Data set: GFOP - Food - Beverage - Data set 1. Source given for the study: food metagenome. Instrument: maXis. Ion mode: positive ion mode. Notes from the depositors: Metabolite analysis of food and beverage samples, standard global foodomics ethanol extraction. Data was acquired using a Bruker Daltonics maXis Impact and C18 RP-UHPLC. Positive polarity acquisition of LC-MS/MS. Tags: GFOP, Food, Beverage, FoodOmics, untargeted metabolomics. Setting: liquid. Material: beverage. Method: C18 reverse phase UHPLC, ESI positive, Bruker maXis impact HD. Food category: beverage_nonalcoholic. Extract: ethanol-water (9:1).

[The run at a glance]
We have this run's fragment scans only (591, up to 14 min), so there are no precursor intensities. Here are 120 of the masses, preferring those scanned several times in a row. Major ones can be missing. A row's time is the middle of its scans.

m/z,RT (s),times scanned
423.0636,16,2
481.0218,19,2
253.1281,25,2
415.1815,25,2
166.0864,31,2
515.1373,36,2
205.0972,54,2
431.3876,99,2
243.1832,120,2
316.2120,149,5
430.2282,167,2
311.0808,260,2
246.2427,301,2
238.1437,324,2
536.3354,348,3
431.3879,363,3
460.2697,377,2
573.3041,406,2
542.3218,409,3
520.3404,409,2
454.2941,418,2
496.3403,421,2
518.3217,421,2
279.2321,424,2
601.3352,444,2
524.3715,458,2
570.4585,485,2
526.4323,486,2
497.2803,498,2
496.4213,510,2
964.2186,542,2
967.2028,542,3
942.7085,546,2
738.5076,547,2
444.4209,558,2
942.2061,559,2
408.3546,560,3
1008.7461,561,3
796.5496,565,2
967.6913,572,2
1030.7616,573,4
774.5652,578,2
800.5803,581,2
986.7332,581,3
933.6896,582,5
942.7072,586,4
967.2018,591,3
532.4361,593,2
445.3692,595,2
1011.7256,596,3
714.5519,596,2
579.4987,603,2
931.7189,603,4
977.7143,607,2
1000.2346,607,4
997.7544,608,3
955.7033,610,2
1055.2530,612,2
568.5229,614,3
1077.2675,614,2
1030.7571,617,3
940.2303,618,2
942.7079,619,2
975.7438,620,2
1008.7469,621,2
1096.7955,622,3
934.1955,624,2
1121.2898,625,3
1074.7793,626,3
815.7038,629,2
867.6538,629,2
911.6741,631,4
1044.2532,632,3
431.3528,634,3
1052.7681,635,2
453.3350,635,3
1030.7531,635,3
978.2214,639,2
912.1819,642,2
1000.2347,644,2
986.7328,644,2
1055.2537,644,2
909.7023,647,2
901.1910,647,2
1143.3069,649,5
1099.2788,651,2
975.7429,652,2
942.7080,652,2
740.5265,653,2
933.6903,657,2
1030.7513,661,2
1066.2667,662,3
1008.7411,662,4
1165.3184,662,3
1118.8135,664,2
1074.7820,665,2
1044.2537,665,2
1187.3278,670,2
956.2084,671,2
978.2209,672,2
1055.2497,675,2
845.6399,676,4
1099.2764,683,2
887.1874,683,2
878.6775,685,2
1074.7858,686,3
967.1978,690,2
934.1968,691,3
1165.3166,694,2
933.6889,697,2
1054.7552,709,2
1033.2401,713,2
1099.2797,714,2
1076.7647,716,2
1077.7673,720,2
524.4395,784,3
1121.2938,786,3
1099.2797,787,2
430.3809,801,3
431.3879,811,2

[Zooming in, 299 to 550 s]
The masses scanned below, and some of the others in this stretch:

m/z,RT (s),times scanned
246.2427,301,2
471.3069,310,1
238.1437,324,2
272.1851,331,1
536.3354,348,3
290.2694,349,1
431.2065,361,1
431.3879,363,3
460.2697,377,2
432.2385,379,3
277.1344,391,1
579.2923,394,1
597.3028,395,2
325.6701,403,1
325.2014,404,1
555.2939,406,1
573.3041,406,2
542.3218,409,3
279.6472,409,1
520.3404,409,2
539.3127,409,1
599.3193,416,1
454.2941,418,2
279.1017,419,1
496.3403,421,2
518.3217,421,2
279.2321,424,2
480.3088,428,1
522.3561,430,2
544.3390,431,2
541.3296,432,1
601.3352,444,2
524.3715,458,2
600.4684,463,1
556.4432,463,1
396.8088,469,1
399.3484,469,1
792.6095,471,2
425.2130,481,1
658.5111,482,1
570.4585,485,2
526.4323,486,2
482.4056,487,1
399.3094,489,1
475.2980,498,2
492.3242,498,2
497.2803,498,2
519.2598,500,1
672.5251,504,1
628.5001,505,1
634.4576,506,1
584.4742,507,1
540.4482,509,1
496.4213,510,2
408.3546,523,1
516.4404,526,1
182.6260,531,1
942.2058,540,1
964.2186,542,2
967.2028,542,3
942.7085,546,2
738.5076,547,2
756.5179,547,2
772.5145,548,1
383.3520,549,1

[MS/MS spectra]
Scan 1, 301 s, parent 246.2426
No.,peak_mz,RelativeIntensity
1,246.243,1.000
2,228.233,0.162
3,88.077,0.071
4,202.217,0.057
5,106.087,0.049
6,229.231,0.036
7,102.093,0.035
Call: Composition C14H32NO2+; not identified further. (p = 1.00) Likely class: Fatty Acyls.

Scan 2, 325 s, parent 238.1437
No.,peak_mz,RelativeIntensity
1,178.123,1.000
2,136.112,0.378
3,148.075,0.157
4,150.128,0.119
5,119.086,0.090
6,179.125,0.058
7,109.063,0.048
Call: Likely formula C13H19NO3 ([M+H]+, ion C13H20NO3+). (p = 0.85)

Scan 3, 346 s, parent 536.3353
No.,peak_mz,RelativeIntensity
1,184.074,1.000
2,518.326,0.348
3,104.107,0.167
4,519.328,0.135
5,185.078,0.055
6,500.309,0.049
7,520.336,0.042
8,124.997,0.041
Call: Likely formula C26H50NO8P ([M+H]+, ion C26H51NO8P+). (p = 0.81)

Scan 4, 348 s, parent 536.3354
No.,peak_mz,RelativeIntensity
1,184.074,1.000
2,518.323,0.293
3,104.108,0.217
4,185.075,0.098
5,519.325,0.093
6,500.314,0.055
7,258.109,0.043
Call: Likely the lipid PC 18:1 (C26H50NO8P, [M+H]+). A better scan would help confirm this. (p = 0.78)

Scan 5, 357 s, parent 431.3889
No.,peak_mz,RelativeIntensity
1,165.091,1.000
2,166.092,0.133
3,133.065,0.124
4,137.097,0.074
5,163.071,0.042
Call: alpha-Tocopherol, Cc1c(C)c2c(c(C)c1O)CCC(C)(CCCC(C)CCCC(C)CCCC(C)C)O2 or a close isomer (C29H50O2, [M+H]+). (p = 0.94) Likely class: Prenol lipids.

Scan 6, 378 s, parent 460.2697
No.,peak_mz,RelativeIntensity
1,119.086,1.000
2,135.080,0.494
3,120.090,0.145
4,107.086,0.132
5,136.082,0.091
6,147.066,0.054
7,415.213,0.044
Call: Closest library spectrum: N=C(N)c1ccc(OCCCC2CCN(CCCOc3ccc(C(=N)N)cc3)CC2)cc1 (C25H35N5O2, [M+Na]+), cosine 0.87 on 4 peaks; too weak to name it. Candidate ion formulas, none certain: C26H38NO6+, score 0.70. Fragments with one fitting formula: 147.066 C6H11O4+, 135.080 C9H11O+, 119.086 C9H11+, 107.086 C8H11+.

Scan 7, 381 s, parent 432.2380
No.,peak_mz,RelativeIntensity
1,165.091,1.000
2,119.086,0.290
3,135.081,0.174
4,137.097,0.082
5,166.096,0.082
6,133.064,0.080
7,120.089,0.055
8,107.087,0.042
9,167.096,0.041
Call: Likely formula C24H30O6 ([M+NH4]+, ion C24H34NO6+). (p = 0.70)

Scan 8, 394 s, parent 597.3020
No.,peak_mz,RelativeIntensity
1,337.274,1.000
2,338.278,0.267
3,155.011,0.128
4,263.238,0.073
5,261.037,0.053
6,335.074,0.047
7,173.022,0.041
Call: A weak lead: LPI 18:2, C27H49O12P, [M+H]+. (p = 0.67)

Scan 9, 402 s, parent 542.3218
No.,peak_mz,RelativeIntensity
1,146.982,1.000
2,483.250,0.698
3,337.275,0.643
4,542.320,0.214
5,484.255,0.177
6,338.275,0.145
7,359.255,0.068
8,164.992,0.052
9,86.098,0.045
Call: Likely formula C26H50NO7P ([M+Na]+, ion C26H50NNaO7P+). (p = 1.00) Likely class: Glycerophospholipids.

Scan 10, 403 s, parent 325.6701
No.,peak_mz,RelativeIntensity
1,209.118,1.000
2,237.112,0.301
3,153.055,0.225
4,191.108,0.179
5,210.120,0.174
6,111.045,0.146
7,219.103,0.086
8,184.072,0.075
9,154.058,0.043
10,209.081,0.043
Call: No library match. No confident formula. Fragments with one fitting formula: 111.045 C6H7O2+.

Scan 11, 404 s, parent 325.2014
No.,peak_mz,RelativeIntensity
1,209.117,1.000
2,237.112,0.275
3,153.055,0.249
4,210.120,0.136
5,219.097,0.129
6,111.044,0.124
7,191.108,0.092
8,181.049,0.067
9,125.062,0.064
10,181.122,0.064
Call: Likely formula C18H28O5 ([M+H]+, ion C18H29O5+). (p = 0.81)

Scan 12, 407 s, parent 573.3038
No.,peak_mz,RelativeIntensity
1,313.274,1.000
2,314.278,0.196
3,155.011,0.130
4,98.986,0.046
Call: Likely the lipid LPI 16:0 (C25H49O12P, [M+H]+). (p = 0.90)

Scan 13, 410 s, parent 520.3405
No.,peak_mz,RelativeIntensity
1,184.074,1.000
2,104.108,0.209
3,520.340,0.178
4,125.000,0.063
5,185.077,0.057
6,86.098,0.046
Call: Comes out with scan 9, and together they fit one molecule, C26H50NO7P, as [M+Na]+ there and [M+H]+ here. Fragments are those of a lysophosphatidylcholine. Mass fits LPC 18:2, C26H50NO7P, as [M+H]+.

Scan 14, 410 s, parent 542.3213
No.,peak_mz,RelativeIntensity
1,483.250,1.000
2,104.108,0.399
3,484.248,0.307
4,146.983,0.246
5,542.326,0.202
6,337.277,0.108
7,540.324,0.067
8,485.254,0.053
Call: Comes out with scan 13, and together they fit one molecule, C26H50NO7P, as [M+H]+ there and [M+Na]+ here. That would make the ion C26H50NNaO7P+.

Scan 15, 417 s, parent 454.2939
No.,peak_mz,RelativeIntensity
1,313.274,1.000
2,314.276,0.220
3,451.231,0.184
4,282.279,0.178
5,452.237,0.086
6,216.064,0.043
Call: LPE 16:0, C21H44NO7P, [M+H]+; lysophosphatidylethanolamine by its class-specific fragments.

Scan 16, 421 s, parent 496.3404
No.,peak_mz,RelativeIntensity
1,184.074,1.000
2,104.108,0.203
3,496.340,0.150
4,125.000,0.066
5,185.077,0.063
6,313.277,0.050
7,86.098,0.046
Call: [M+H]+ of LPC 16:0, C24H50NO7P (rule-based lipid annotation).

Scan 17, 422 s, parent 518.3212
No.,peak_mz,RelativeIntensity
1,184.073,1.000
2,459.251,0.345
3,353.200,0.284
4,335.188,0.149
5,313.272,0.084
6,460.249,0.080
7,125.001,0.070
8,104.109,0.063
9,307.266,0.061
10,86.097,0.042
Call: Appears at about the same time as scan 16, and together they fit one molecule, C24H50NO7P, as [M+H]+ there and [M+Na]+ here. The ion is then C24H50NNaO7P+.

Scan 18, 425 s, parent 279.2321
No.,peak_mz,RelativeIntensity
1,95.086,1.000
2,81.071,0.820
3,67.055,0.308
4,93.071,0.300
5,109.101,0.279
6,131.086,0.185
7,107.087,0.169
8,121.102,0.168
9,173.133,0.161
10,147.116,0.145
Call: Composition C18H31O2+; not identified further. A better scan would help confirm this. (p = 0.98)

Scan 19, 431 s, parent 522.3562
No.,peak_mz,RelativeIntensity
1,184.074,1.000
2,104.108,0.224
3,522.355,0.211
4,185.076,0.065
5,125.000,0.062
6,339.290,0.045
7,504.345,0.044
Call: Level 3: LPC 18:1 | C26H52NO7P | [M+H]+.

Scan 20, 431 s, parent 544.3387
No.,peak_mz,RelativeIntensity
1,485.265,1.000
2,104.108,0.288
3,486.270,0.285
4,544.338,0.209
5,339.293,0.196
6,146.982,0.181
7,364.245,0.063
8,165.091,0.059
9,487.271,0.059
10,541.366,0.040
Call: Comes out with scan 19, and the two masses fit one molecule, C26H52NO7P, as [M+H]+ there and [M+Na]+ here. The ion is then C26H52NNaO7P+.

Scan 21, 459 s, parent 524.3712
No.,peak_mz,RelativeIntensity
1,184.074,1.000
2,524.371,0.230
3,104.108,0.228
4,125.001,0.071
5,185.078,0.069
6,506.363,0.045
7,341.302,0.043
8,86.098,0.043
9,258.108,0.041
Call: Fragments are those of a lysophosphatidylcholine. Mass fits LPC 18:0, C26H54NO7P, as [M+H]+. The spectrum gives chain length, not branching or attachment site.

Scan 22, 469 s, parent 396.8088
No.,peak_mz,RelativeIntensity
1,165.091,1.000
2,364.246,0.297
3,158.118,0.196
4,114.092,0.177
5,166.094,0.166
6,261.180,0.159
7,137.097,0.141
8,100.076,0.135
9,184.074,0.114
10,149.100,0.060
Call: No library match. No confident formula. Fragments with one fitting formula: 158.118 C8H16NO2+, 137.097 C9H13O+, 100.076 C5H10NO+.

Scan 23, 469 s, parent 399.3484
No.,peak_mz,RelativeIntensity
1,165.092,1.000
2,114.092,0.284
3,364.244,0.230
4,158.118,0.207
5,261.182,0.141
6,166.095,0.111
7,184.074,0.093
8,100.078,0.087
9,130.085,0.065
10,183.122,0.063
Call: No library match. No confident formula. Fragments with one fitting formula: 165.092 C10H13O2+, 158.118 C8H16NO2+, 114.092 C6H12NO+.

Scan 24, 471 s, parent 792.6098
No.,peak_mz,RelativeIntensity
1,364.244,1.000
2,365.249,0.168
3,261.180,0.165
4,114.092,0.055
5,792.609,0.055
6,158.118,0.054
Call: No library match. No confident formula. Fragments with one fitting formula: 158.118 C8H16NO2+, 114.092 C6H12NO+.

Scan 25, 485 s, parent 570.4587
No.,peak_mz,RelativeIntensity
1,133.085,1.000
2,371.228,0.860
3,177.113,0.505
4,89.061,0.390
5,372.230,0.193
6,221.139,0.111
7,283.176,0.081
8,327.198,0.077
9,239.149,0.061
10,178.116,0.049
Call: Likely formula C29H60O9 ([M+NH4]+, ion C29H64NO9+). (p = 0.90). Likely class: Organooxygen compounds. A better scan would help confirm this.
Chance of each structure for C29H60O9 [M+NH4]+: 0.23 CCCCCCCCCCCC(C)OCCOCCOCCOCCOCCOCCOCCOCCO; 0.13 CCCCCCCCCCCCCOCCOCCOCCOCCOCCOCCOCCOCCO; 0.03 CCCCCCCCCCC(CC)OCCOCCOCCOCCOCCOCCOCCOCCO (in silico); 0.03 CCCCCCC(CCCCCC)OCCOCCOCCOCCOCCOCCOCCOCCO (in silico); 0.58 other

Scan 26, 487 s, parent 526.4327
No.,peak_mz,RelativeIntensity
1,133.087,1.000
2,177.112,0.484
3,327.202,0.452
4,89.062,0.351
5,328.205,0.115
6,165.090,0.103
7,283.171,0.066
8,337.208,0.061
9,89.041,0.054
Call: Likely formula C27H56O8 ([M+NH4]+, ion C27H60NO8+). (p = 0.96).
Chance of each structure for C27H56O8 [M+NH4]+: 0.19 CCCCCCCCCCCCCOCCOCCOCCOCCOCCOCCOCCO; 0.10 CCCCCCCCCCCC(C)OCCOCCOCCOCCOCCOCCOCCO (in silico); 0.71 other

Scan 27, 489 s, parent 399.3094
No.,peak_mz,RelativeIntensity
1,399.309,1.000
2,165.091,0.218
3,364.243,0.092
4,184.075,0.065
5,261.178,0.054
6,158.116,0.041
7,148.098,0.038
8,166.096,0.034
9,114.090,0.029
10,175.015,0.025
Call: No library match. No confident formula.

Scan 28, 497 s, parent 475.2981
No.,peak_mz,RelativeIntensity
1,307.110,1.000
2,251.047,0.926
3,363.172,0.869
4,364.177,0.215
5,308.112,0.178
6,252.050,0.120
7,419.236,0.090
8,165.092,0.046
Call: Likely formula C28H43O4P ([M+H]+, ion C28H44O4P+). (p = 0.90) Likely class: Organic phosphoric acids and derivatives.

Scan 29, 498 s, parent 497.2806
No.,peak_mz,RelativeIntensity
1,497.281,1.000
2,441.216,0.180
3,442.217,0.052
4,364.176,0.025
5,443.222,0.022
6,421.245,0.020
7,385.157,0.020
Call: Appears at about the same time as scan 28, and together they fit one molecule, C28H43O4P, as [M+H]+ there and [M+Na]+ here. The ion is then C28H43NaO4P+.

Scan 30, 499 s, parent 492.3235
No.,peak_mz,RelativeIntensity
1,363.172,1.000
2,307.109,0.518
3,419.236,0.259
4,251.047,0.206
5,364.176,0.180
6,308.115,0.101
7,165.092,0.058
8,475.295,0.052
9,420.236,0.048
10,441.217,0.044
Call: Elutes with scan 28, and together they fit one molecule, C28H43O4P, as [M+H]+ there and [M+NH4]+ here. Tentatively bis(2,4-ditert-butylphenyl) hydrogen phosphate, CC(C)(C)c1ccc(OP(=O)(O)Oc2ccc(C(C)(C)C)cc2C(C)(C)C)c(C(C)(C)C)c1 (C28H43O4P, [M+NH4]+). (p = 0.63). Likely class: Organic phosphoric acids and derivatives.
Chance of each structure for C28H43O4P [M+NH4]+: 0.63 bis(2,4-ditert-butylphenyl) hydrogen phosphate, CC(C)(C)c1ccc(OP(=O)(O)Oc2ccc(C(C)(C)C)cc2C(C)(C)C)c(C(C)(C)C)c1; 0.04 bis(2,6-ditert-butylphenyl) hydrogen phosphate, CC(C)(C)c1cccc(C(C)(C)C)c1OP(=O)(O)Oc1c(C(C)(C)C)cccc1C(C)(C)C; 0.03 bis(3,5-ditert-butylphenyl) hydrogen phosphate, CC(C)(C)c1cc(OP(=O)(O)Oc2cc(C(C)(C)C)cc(C(C)(C)C)c2)cc(C(C)(C)C)c1; 0.30 other

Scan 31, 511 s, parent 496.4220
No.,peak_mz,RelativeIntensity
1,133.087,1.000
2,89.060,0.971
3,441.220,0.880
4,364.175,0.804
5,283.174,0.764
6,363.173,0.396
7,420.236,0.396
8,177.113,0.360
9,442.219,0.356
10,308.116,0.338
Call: Ion formula probably C26H58NO7+. A better scan would help confirm this. Some main peaks are unassigned, so the spectrum may be mixed.

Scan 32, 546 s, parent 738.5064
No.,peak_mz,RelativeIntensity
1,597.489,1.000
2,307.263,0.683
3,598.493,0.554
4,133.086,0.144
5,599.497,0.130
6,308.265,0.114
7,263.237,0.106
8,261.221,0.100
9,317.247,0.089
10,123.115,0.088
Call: Composition C41H73NO8P+; not identified further. (p = 1.00) Likely class: Glycerophospholipids.

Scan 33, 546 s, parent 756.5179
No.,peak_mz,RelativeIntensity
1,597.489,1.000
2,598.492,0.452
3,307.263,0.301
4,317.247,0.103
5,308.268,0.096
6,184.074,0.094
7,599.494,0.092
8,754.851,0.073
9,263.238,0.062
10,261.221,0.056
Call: Ion formula probably C41H75NO9P+. (p = 0.61)

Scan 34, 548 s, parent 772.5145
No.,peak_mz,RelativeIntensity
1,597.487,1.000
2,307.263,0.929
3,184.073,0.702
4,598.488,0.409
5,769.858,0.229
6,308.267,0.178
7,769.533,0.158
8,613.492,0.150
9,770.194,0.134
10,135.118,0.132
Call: Likely the lipid PS 35:3 (C41H74NO10P, [M+H]+). (p = 0.78)

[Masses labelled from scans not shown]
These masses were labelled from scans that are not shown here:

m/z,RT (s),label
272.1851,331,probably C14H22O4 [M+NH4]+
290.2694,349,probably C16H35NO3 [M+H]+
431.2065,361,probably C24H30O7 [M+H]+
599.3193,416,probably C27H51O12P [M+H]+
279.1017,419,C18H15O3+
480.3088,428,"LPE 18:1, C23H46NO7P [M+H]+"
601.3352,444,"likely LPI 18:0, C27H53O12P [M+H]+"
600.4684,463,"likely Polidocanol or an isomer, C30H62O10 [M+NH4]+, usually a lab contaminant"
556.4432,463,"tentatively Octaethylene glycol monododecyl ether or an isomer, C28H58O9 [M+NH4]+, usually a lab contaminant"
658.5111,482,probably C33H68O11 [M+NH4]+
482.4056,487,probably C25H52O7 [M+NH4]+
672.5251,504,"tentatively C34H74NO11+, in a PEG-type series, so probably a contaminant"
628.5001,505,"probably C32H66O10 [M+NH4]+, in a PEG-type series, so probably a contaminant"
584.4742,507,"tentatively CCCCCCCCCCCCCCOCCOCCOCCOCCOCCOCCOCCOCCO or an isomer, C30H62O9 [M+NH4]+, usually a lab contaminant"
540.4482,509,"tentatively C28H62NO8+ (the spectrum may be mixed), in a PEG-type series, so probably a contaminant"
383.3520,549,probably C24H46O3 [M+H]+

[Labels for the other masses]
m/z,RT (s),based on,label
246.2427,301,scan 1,C14H32NO2+
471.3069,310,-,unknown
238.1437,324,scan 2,probably C13H19NO3 [M+H]+
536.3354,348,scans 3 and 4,"likely PC 18:1, C26H50NO8P [M+H]+"
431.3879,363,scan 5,"alpha-Tocopherol or an isomer, C29H50O2 [M+H]+"
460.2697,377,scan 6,unknown
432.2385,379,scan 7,probably C24H30O6 [M+NH4]+
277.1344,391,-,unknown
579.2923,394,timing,probably [M+H-H2O]+ of the molecule that gives 597.3028 (tentatively LPI 18:2)
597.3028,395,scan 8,"tentatively LPI 18:2, C27H49O12P [M+H]+"
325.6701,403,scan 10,unknown
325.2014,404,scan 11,probably C18H28O5 [M+H]+
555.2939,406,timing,probably [M+H-H2O]+ of the molecule that gives 573.3041 (likely LPI 16:0)
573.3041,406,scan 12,"likely LPI 16:0, C25H49O12P [M+H]+"
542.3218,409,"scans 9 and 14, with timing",probably [M+Na]+ of the molecule that gives 520.3404 (LPC 18:2)
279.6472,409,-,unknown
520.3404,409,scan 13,"LPC 18:2, C26H50NO7P [M+H]+"
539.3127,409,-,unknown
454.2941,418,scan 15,"LPE 16:0, C21H44NO7P [M+H]+"
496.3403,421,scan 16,"LPC 16:0, C24H50NO7P [M+H]+"
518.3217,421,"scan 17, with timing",probably [M+Na]+ of the molecule that gives 496.3403 (LPC 16:0)
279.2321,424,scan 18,probably C18H31O2+
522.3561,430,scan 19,"LPC 18:1, C26H52NO7P [M+H]+"
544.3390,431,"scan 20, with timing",probably [M+Na]+ of the molecule that gives 522.3561 (LPC 18:1)
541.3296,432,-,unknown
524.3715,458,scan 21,"LPC 18:0, C26H54NO7P [M+H]+"
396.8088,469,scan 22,unknown
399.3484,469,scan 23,unknown
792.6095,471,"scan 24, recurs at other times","unknown (perhaps background, or a peak's tail)"
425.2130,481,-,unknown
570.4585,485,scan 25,probably C29H60O9 [M+NH4]+
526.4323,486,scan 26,probably C27H56O8 [M+NH4]+
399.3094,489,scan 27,unknown
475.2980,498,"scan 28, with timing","probably [M+H]+ of the molecule that gives 492.3242 (C28H43O4P), usually a lab contaminant"
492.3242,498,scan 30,"tentatively bis(2,4-ditert-butylphenyl) hydrogen phosphate, C28H43O4P [M+NH4]+, usually a lab contaminant"
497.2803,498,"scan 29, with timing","probably [M+Na]+ of the molecule that gives 492.3242 (C28H43O4P), usually a lab contaminant"
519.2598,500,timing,"probably [M+2Na-H]+ of the molecule that gives 492.3242 (C28H43O4P), usually a lab contaminant"
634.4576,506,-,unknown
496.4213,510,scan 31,"tentatively C26H58NO7+ (the spectrum may be mixed), in a PEG-type series, so probably a contaminant"
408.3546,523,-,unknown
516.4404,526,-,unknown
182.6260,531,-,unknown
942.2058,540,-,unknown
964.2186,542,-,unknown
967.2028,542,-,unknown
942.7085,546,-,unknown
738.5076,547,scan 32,C41H73NO8P+
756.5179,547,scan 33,tentatively C41H75NO9P+
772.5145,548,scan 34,"likely PS 35:3, C41H74NO10P [M+H]+"

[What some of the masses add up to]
- At 395 s, 2 masses probably come from one molecule, tentatively LPI 18:2 (C27H49O12P): 597.3028 [M+H]+ and 579.2923 [M+H-H2O]+.
- At 406 s, 2 masses probably come from one molecule, likely LPI 16:0 (C25H49O12P): 573.3041 [M+H]+ and 555.2939 [M+H-H2O]+.
- At 409 s, 2 masses probably come from one molecule, LPC 18:2 (C26H50NO7P): 520.3404 [M+H]+ and 542.3218 [M+Na]+.
- At 421 s, 2 masses probably come from one molecule, LPC 16:0 (C24H50NO7P): 496.3403 [M+H]+ and 518.3217 [M+Na]+.
- At 430 s, 2 masses probably come from one molecule, LPC 18:1 (C26H52NO7P): 522.3561 [M+H]+ and 544.3390 [M+Na]+.
- At 498 s, 4 masses probably come from one molecule, tentatively bis(2,4-ditert-butylphenyl) hydrogen phosphate (C28H43O4P), usually a lab contaminant: 492.3242 [M+NH4]+, 475.2980 [M+H]+, 497.2803 [M+Na]+ and 519.2598 [M+2Na-H]+.